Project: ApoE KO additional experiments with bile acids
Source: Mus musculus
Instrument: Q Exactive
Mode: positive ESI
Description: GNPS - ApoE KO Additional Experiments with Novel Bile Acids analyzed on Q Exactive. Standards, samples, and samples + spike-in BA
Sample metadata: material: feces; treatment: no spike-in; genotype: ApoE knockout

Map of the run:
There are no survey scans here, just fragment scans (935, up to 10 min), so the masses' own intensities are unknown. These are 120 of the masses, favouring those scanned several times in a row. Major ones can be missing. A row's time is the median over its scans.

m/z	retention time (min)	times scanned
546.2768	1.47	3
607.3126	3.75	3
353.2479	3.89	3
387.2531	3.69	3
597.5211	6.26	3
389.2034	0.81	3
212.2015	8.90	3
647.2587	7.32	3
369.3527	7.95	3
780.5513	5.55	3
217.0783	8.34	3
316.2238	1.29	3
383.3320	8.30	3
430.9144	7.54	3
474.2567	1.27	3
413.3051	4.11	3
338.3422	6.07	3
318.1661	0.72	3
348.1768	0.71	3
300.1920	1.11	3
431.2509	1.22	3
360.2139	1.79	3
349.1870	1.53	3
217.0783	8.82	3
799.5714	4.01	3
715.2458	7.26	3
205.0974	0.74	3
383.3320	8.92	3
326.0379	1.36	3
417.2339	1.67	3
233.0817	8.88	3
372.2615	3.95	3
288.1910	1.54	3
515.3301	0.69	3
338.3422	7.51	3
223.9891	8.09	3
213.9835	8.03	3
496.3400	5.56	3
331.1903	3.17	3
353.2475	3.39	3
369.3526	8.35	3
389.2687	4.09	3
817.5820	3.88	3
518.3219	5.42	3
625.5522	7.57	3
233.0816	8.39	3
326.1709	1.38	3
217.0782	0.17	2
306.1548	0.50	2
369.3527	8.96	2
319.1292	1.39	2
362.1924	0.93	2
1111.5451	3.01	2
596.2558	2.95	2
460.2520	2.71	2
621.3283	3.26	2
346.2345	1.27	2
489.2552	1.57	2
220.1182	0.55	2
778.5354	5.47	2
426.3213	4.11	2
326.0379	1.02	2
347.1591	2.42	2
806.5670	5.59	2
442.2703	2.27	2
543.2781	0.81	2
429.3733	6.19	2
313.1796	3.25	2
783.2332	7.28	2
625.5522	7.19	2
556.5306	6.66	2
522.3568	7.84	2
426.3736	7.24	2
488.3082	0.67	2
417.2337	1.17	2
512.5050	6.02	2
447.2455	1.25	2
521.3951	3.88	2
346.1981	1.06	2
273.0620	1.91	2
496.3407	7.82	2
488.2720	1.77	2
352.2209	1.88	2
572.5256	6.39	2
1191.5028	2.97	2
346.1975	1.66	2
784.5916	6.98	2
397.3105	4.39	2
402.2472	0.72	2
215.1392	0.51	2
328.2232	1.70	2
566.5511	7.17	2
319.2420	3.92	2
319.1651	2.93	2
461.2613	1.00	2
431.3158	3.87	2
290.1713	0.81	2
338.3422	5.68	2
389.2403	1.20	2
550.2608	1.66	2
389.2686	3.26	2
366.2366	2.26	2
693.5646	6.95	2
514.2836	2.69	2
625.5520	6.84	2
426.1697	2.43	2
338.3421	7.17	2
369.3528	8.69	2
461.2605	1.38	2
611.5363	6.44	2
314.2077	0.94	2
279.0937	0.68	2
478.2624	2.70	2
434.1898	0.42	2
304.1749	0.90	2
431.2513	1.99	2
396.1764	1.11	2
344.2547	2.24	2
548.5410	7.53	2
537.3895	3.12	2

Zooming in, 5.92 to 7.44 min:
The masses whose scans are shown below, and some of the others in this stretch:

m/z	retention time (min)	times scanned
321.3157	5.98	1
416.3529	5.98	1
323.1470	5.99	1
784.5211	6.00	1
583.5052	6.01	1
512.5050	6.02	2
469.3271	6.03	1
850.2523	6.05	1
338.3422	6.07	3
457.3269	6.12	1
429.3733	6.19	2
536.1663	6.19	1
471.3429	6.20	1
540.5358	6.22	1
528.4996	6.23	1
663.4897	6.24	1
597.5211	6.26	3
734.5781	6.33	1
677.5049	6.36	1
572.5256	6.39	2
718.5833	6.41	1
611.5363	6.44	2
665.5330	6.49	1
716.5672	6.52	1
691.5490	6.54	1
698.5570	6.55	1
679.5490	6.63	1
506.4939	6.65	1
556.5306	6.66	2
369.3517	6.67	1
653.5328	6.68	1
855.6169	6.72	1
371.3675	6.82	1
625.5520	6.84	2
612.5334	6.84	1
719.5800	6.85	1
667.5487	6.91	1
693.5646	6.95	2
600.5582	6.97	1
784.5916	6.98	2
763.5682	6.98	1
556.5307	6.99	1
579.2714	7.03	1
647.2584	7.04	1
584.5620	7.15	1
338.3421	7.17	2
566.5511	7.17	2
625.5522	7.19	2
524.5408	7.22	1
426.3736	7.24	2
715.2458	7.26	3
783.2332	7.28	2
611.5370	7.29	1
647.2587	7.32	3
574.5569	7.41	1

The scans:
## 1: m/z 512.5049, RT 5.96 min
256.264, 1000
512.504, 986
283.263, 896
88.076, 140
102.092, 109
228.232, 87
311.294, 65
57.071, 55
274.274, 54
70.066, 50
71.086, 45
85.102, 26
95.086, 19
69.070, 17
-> The ion is C32H66NO3+. Confidence 0.99.
Peak assignments: 57.071: C4H9+ | 70.066: C4H8N+ | 71.086: C5H11+ | 88.076: C4H10NO+ | 102.092: C5H12NO+ | 228.232: C14H30NO+ | 256.264: C16H34NO+ | 274.274: C16H36NO2+ | 283.263: C18H35O2+ | 311.294: C20H39O2+ | 512.504: C32H66NO3+ (precursor)

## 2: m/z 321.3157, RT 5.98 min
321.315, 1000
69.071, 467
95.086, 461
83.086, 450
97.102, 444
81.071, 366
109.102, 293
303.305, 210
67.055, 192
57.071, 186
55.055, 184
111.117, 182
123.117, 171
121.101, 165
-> The ion is C22H41O+. Confidence 1.00. Class: Fatty Acyls.
Peak assignments: 55.055: C4H7+ | 57.071: C4H9+ | 67.055: C5H7+ | 69.071: C5H9+ | 81.071: C6H9+ | 83.086: C6H11+ | 95.086: C7H11+ | 97.102: C7H13+ | 109.102: C8H13+ | 111.117: C8H15+ | 121.101: C9H13+ | 123.117: C9H15+ | 303.305: C22H39+ (H2O lost) | 321.315: C22H41O+ (precursor)

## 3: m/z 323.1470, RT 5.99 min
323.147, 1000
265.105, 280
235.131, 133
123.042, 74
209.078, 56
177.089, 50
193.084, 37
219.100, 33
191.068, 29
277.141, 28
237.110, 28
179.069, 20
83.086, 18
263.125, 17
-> Likely formula C15H24O6 ([M+Na]+, ion C15H24NaO6+). Confidence 0.88.
Peak assignments: 83.086: C6H11+ | 123.042: C5H8NaO2+ | 177.089: C9H14NaO2+ | 179.069: C8H12NaO3+ | 191.068: C9H12NaO3+ | 193.084: C9H14NaO3+ | 209.078: C9H14NaO4+ | 219.100: C11H16NaO3+ | 235.131: C12H20NaO3+ (C3H4O3 lost) | 237.110: C11H18NaO4+ (C4H6O2 lost) | 263.125: C13H20NaO4+ (C2H4O2 lost) | 265.105: C12H18NaO5+ (C3H6O lost) | 277.141: C14H22NaO4+ (CH2O2 lost) | 323.147: C15H24NaO6+ (precursor)

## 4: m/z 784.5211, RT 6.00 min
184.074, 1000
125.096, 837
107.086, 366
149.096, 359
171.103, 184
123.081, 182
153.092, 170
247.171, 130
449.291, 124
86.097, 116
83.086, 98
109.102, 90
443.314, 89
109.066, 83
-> Small ions: 171.103 C9H15O3+, 153.092 C9H13O2+, 149.096 C10H13O+, 125.096 C8H13O+, 123.081 C8H11O+, 109.102 C8H13+, 107.086 C8H11+, 86.097 C5H12N+, 83.086 C6H11+.

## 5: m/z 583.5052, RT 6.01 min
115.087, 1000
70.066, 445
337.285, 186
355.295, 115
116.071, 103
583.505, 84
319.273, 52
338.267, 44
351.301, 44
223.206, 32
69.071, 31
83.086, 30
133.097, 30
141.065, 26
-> Likely formula C34H66N2O5 ([M+H]+, ion C34H67N2O5+). Confidence 0.99. Class: Carboxylic acids and derivatives.
Peak assignments: 70.066: C4H8N+ | 115.087: C5H11N2O+ | 116.071: C5H10NO2+ | 337.285: C20H37N2O2+ | 351.301: C21H39N2O2+ | 355.295: C20H39N2O3+ | 583.505: C34H67N2O5+ (precursor)
Chance of each structure for C34H66N2O5 [M+H]+: CCCCCCCCCCCCCC(=O)OC(CCCCCCCCCCCC)CC(=O)NC(CCCN)C(=O)O (in silico) (8%) | 5-amino-2-(8-tridecanoyloxyhexadecanoylamino)pentanoic acid, CCCCCCCCCCCCC(=O)OC(CCCCCCCC)CCCCCCC(=O)NC(CCCN)C(=O)O (4%) | 5-amino-2-(9-dodecanoyloxyheptadecanoylamino)pentanoic acid, CCCCCCCCCCCC(=O)OC(CCCCCCCC)CCCCCCCC(=O)NC(CCCN)C(=O)O (4%) | other (84%)

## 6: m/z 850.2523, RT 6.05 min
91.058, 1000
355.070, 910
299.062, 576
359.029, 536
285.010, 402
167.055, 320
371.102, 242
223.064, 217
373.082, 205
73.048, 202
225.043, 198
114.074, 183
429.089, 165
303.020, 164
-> Reads as siloxane background ion. Confidence 0.95.

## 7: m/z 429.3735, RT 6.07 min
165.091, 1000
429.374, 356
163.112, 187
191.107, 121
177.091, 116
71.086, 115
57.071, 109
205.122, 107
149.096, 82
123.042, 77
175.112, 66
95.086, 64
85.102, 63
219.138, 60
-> The ion is C29H49O2+. Confidence 0.98. Class: Prenol lipids.
Peak assignments: 57.071: C4H9+ | 71.086: C5H11+ | 85.102: C6H13+ | 95.086: C7H11+ | 149.096: C10H13O+ | 163.112: C11H15O+ | 165.091: C10H13O2+ | 175.112: C12H15O+ | 177.091: C11H13O2+ | 191.107: C12H15O2+ | 205.122: C13H17O2+ | 219.138: C14H19O2+ | 429.374: C29H49O2+ (precursor)
Chance of each structure for C29H48O2 [M+H]+: Cc1c(C)c2c(c(C)c1O)CCC(C)(C=CCC(C)CCCC(C)CCCC(C)C)O2 (26%) | other (74%)

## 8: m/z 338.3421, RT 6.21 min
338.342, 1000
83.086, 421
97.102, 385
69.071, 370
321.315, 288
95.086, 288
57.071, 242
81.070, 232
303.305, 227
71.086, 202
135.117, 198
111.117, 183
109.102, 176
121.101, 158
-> Likely formula C22H43NO ([M+H]+, ion C22H44NO+). Confidence 0.96. Class: Fatty Acyls.
Peak assignments: 57.071: C4H9+ | 69.071: C5H9+ | 71.086: C5H11+ | 81.070: C6H9+ | 83.086: C6H11+ | 95.086: C7H11+ | 97.102: C7H13+ | 109.102: C8H13+ | 111.117: C8H15+ | 121.101: C9H13+ | 135.117: C10H15+ | 303.305: C22H39+ (H2O + NH3 lost) | 321.315: C22H41O+ (NH3 lost) | 338.342: C22H44NO+ (precursor)

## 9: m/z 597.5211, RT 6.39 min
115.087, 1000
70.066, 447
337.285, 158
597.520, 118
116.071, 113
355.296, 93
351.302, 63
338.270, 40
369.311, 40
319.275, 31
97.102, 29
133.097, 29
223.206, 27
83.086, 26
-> Likely formula C35H68N2O5 ([M+H]+, ion C35H69N2O5+). Confidence 1.00. Class: Carboxylic acids and derivatives.
Peak assignments: 70.066: C4H8N+ | 115.087: C5H11N2O+ | 116.071: C5H10NO2+ | 337.285: C20H37N2O2+ | 338.270: C20H36NO3+ | 351.302: C21H39N2O2+ | 355.296: C20H39N2O3+ | 597.520: C35H69N2O5+ (precursor)
Chance of each structure for C35H68N2O5 [M+H]+: CCCCCCCCCCCCC(CC(=O)NC(CCCN)C(=O)O)OC(=O)CCCCCCCCCCCC(C)C (in silico) (10%) | CC(C)CCCCCCCCCCCC(=O)OC(CCCCCCCCCC(C)C)CC(=O)NC(CCCN)C(=O)O (in silico) (5%) | CCCCCCCCCCCCCCC(=O)OC(CCCCCCC)CCCCCCC(=O)NC(CCCN)C(=O)O (3%) | 5-amino-2-(9-undecanoyloxynonadecanoylamino)pentanoic acid, CCCCCCCCCCC(=O)OC(CCCCCCCCCC)CCCCCCCC(=O)NC(CCCN)C(=O)O (3%) | other (79%)

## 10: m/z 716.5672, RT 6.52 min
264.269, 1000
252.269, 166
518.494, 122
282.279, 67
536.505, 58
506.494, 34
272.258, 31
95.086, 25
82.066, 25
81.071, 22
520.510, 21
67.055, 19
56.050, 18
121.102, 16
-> Probably HexCer 34:1;O3, C40H77NO9, as [M+H]+. Confidence 0.73.
Peak assignments: 252.269: C17H34N+ | 264.269: C18H34N+ | 282.279: C18H36NO+ | 518.494: C34H64NO2+ | 536.505: C34H66NO3+

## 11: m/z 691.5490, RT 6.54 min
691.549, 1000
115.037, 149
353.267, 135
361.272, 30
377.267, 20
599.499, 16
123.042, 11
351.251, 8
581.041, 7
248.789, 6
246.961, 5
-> Best ion formula, uncertain: C40H76NaO7+. Confidence 0.55.
Peak assignments: 115.037: C3H8NaO3+ | 123.042: C5H8NaO2+ | 351.251: C19H36NaO4+ | 353.267: C19H38NaO4+ | 361.272: C21H38NaO3+ | 377.267: C21H38NaO4+ | 691.549: C40H76NaO7+ (precursor)

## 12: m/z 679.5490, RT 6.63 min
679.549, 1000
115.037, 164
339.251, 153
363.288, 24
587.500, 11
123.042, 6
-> Ranked ion formulas (unconfirmed): C39H76NaO7+ 0.42.

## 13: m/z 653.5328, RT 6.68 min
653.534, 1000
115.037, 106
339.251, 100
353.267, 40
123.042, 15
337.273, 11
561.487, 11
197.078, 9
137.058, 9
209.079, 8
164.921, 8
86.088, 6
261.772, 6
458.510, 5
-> Ranked ion formulas (unconfirmed): C37H74NaO7+ 0.24.

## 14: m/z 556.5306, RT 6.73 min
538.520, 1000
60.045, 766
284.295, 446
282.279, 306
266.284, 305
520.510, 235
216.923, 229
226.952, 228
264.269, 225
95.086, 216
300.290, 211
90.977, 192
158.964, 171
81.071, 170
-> Probably Cer 34:0;O3, C34H69NO4, as [M+H]+. Confidence 0.85.
Peak assignments: 60.045: C2H6NO+ | 81.071: C6H9+ | 95.086: C7H11+ | 264.269: C18H34N+ | 266.284: C18H36N+ | 282.279: C18H36NO+ | 284.295: C18H38NO+ | 300.290: C18H38NO2+ | 520.510: C34H66NO2+ (2 H2O lost) | 538.520: C34H68NO3+ (H2O lost)

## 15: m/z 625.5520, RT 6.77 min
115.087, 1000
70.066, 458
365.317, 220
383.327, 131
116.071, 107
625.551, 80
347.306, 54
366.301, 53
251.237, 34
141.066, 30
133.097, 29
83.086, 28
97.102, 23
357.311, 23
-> Likely formula C37H72N2O5 ([M+H]+, ion C37H73N2O5+). Confidence 0.99. Class: Carboxylic acids and derivatives.
Peak assignments: 70.066: C4H8N+ | 115.087: C5H11N2O+ | 116.071: C5H10NO2+ | 365.317: C22H41N2O2+ | 366.301: C22H40NO3+ | 383.327: C22H43N2O3+ | 625.551: C37H73N2O5+ (precursor)
Chance of each structure for C37H72N2O5 [M+H]+: Ornithine-containing lipid, CC(C)CCCCCCCCCCCC(=O)OC(CCCCCCCCCCCC(C)C)CC(=O)NC(CCCN)C(=O)O (19%) | CCCCCCCCCCCCCCC(CC(=O)NC(CCCN)C(=O)O)OC(=O)CCCCCCCCCCCC(C)C (in silico) (5%) | other (76%)

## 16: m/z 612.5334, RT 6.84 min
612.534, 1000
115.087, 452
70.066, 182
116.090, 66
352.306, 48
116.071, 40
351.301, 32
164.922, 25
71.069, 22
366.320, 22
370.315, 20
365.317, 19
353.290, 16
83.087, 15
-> Small ions: 116.071 C5H10NO2+, 115.087 C5H11N2O+, 70.066 C4H8N+.

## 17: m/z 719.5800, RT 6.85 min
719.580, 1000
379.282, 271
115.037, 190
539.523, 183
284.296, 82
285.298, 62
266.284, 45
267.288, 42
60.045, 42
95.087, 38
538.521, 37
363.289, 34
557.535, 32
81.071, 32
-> No annotation.

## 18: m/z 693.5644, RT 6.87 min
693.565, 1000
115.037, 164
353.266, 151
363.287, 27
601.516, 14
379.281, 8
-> Best ion formula, uncertain: C40H78NaO7+. Confidence 0.51.
Peak assignments: 115.037: C3H8NaO3+ | 353.266: C19H38NaO4+ | 363.287: C21H40NaO3+ | 379.281: C21H40NaO4+ | 601.516: C37H70NaO4+ (C3H8O3 lost) | 693.565: C40H78NaO7+ (precursor)

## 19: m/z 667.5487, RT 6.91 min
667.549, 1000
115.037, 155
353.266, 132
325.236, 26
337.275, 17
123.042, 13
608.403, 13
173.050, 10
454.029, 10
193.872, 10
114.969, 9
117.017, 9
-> Ranked ion formulas (unconfirmed): C38H76NaO7+ 0.36.

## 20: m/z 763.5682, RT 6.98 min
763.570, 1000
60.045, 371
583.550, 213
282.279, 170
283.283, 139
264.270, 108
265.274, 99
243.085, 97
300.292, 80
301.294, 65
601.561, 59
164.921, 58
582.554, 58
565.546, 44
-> Not annotated.

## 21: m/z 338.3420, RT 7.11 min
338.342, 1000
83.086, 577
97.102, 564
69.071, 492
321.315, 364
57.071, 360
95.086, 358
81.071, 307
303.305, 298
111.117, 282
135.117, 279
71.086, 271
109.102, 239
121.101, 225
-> Likely formula C22H43NO ([M+H]+, ion C22H44NO+). Confidence 0.96. Class: Fatty Acyls.
Peak assignments: 57.071: C4H9+ | 69.071: C5H9+ | 71.086: C5H11+ | 81.071: C6H9+ | 83.086: C6H11+ | 95.086: C7H11+ | 97.102: C7H13+ | 109.102: C8H13+ | 111.117: C8H15+ | 121.101: C9H13+ | 135.117: C10H15+ | 303.305: C22H39+ (H2O + NH3 lost) | 321.315: C22H41O+ (NH3 lost) | 338.342: C22H44NO+ (precursor)

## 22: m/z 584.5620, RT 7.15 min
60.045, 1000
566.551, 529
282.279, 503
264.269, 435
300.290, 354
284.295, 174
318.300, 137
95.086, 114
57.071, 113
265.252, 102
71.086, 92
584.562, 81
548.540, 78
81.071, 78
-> Likely formula C36H73NO4 ([M+H]+, ion C36H74NO4+). Confidence 0.99.
Peak assignments: 57.071: C4H9+ | 60.045: C2H6NO+ | 71.086: C5H11+ | 81.071: C6H9+ | 95.086: C7H11+ | 264.269: C18H34N+ | 265.252: C18H33O+ | 282.279: C18H36NO+ | 284.295: C18H38NO+ | 300.290: C18H38NO2+ | 318.300: C18H40NO3+ | 548.540: C36H70NO2+ (2 H2O lost) | 566.551: C36H72NO3+ (H2O lost) | 584.562: C36H74NO4+ (precursor)

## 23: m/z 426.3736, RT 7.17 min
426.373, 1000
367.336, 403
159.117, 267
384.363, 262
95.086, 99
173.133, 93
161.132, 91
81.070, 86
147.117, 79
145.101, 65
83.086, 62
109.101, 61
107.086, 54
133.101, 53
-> Best ion formula, uncertain: C29H48NO+. Confidence 0.76. Class: Steroids and steroid derivatives.
Peak assignments: 81.070: C6H9+ | 83.086: C6H11+ | 95.086: C7H11+ | 107.086: C8H11+ | 109.101: C8H13+ | 133.101: C10H13+ | 145.101: C11H13+ | 147.117: C11H15+ | 159.117: C12H15+ | 161.132: C12H17+ | 173.133: C13H17+ | 367.336: C27H43+ (C2H5NO lost) | 384.363: C27H46N+ (C2H2O lost) | 426.373: C29H48NO+ (precursor)
Chance of each structure: CC(=O)NC1CCC2(C)C(=CC=C3C2CCC2(C)C3CCC2C(C)CCCC(C)C)C1 as [M+H]+ (7%) | CC(=O)NC1CC2C3CCC(C(C)CCCC(C)C)C3(C)CCC2C2(C)CCC(O)CC12O as [M+H-2H2O]+ (4%) | other (89%)

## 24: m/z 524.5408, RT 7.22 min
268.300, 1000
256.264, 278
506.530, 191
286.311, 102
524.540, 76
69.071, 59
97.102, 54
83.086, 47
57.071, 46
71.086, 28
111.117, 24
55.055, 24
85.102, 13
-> Likely formula C34H69NO2 ([M+H]+, ion C34H70NO2+). Confidence 0.97.
Peak assignments: 57.071: C4H9+ | 69.071: C5H9+ | 83.086: C6H11+ | 97.102: C7H13+ | 256.264: C16H34NO+ | 268.300: C18H38N+ | 286.311: C18H40NO+ | 506.530: C34H68NO+ (H2O lost) | 524.540: C34H70NO2+ (precursor)

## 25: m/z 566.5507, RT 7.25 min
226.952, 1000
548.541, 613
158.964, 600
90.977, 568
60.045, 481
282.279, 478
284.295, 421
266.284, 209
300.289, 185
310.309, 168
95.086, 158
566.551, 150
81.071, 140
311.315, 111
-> Comes out with scan 22, and the two masses fit one molecule, C36H73NO4, as [M+H]+ there and [M+H-H2O]+ here. The ion is then C36H72NO3+.
Peak assignments: 60.045: C2H6NO+ | 81.071: C6H9+ | 95.086: C7H11+ | 266.284: C18H36N+ | 282.279: C18H36NO+ | 284.295: C18H38NO+ | 300.289: C18H38NO2+ | 548.541: C36H70NO2+ (H2O lost) | 566.551: C36H72NO3+ (precursor)

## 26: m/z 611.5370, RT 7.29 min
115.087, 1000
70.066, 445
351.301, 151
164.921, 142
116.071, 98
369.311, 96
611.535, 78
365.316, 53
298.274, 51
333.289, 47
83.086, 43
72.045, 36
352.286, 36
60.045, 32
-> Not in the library, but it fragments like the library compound (CCCCCCCCCCCCCCC(=O)OC(CCCCCCC)CCCCCCC(=O)NC(CCCN)C(=O)O) offset by +14.0157 = +CH2. Ion C36H71N2O5+, neutral C36H70N2O5. The scaffold is a hypothesis.
Peak assignments: 70.066: C4H8N+ | 115.087: C5H11N2O+ | 116.071: C5H10NO2+ | 351.301: C21H39N2O2+ | 352.286: C21H38NO3+ | 365.316: C22H41N2O2+ | 369.311: C21H41N2O3+ | 611.535: C36H71N2O5+ (precursor)

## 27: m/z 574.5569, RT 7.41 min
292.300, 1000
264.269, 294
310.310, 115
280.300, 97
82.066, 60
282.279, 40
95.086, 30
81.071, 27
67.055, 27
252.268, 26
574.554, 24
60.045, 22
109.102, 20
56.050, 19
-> The ion is C38H72NO2+. Confidence 1.00. Class: Sphingolipids.
Peak assignments: 82.066: C5H8N+ | 264.269: C18H34N+ | 280.300: C19H38N+ | 282.279: C18H36NO+ | 292.300: C20H38N+ | 310.310: C20H40NO+ | 574.554: C38H72NO2+ (precursor)

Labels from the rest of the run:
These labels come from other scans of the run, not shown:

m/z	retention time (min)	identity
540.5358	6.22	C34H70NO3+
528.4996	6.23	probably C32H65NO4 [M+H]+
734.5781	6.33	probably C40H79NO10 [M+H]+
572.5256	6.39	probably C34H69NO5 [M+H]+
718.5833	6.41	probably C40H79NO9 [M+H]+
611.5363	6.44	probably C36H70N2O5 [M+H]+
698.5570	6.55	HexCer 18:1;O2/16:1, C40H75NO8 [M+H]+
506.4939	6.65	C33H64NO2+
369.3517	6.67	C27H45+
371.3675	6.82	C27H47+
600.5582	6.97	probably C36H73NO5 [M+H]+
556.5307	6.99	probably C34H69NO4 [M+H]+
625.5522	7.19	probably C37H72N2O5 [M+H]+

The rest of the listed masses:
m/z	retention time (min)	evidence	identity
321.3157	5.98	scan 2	C22H41O+
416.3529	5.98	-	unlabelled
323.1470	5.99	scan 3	probably C15H24O6 [M+Na]+
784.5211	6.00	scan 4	unlabelled
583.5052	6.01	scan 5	probably C34H66N2O5 [M+H]+
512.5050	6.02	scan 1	C32H66NO3+
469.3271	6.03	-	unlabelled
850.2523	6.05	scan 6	probably a siloxane background ion
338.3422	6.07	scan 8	probably C22H43NO [M+H]+
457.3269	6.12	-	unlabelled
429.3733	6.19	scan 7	C29H49O2+
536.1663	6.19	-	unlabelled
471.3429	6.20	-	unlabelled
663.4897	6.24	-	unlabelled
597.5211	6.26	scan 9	probably C35H68N2O5 [M+H]+
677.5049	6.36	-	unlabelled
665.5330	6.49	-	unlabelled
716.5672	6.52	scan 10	likely HexCer 34:1;O3, C40H77NO9 [M+H]+
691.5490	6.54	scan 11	tentatively C40H76NaO7+
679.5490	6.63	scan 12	unlabelled
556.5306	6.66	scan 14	likely Cer 34:0;O3, C34H69NO4 [M+H]+
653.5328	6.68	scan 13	unlabelled
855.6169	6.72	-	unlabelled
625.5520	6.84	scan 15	probably C37H72N2O5 [M+H]+
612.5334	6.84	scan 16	unlabelled
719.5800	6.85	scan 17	unlabelled
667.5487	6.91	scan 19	unlabelled
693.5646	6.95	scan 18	tentatively C40H78NaO7+
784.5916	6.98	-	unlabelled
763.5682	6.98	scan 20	unlabelled
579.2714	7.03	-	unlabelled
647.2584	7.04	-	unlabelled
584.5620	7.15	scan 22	probably C36H73NO4 [M+H]+
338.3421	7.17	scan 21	probably C22H43NO [M+H]+
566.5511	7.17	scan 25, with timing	probably [M+H-H2O]+ of the molecule that gives 584.5620 (C36H73NO4)
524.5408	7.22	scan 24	probably C34H69NO2 [M+H]+
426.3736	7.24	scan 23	tentatively C29H48NO+
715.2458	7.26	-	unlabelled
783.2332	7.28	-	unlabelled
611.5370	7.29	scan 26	C36H71N2O5+
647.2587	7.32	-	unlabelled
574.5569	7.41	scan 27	C38H72NO2+

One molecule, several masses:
- At 7.15 min, 2 masses probably come from one molecule, C36H73NO4: 584.5620 [M+H]+ and 566.5511 [M+H-H2O]+.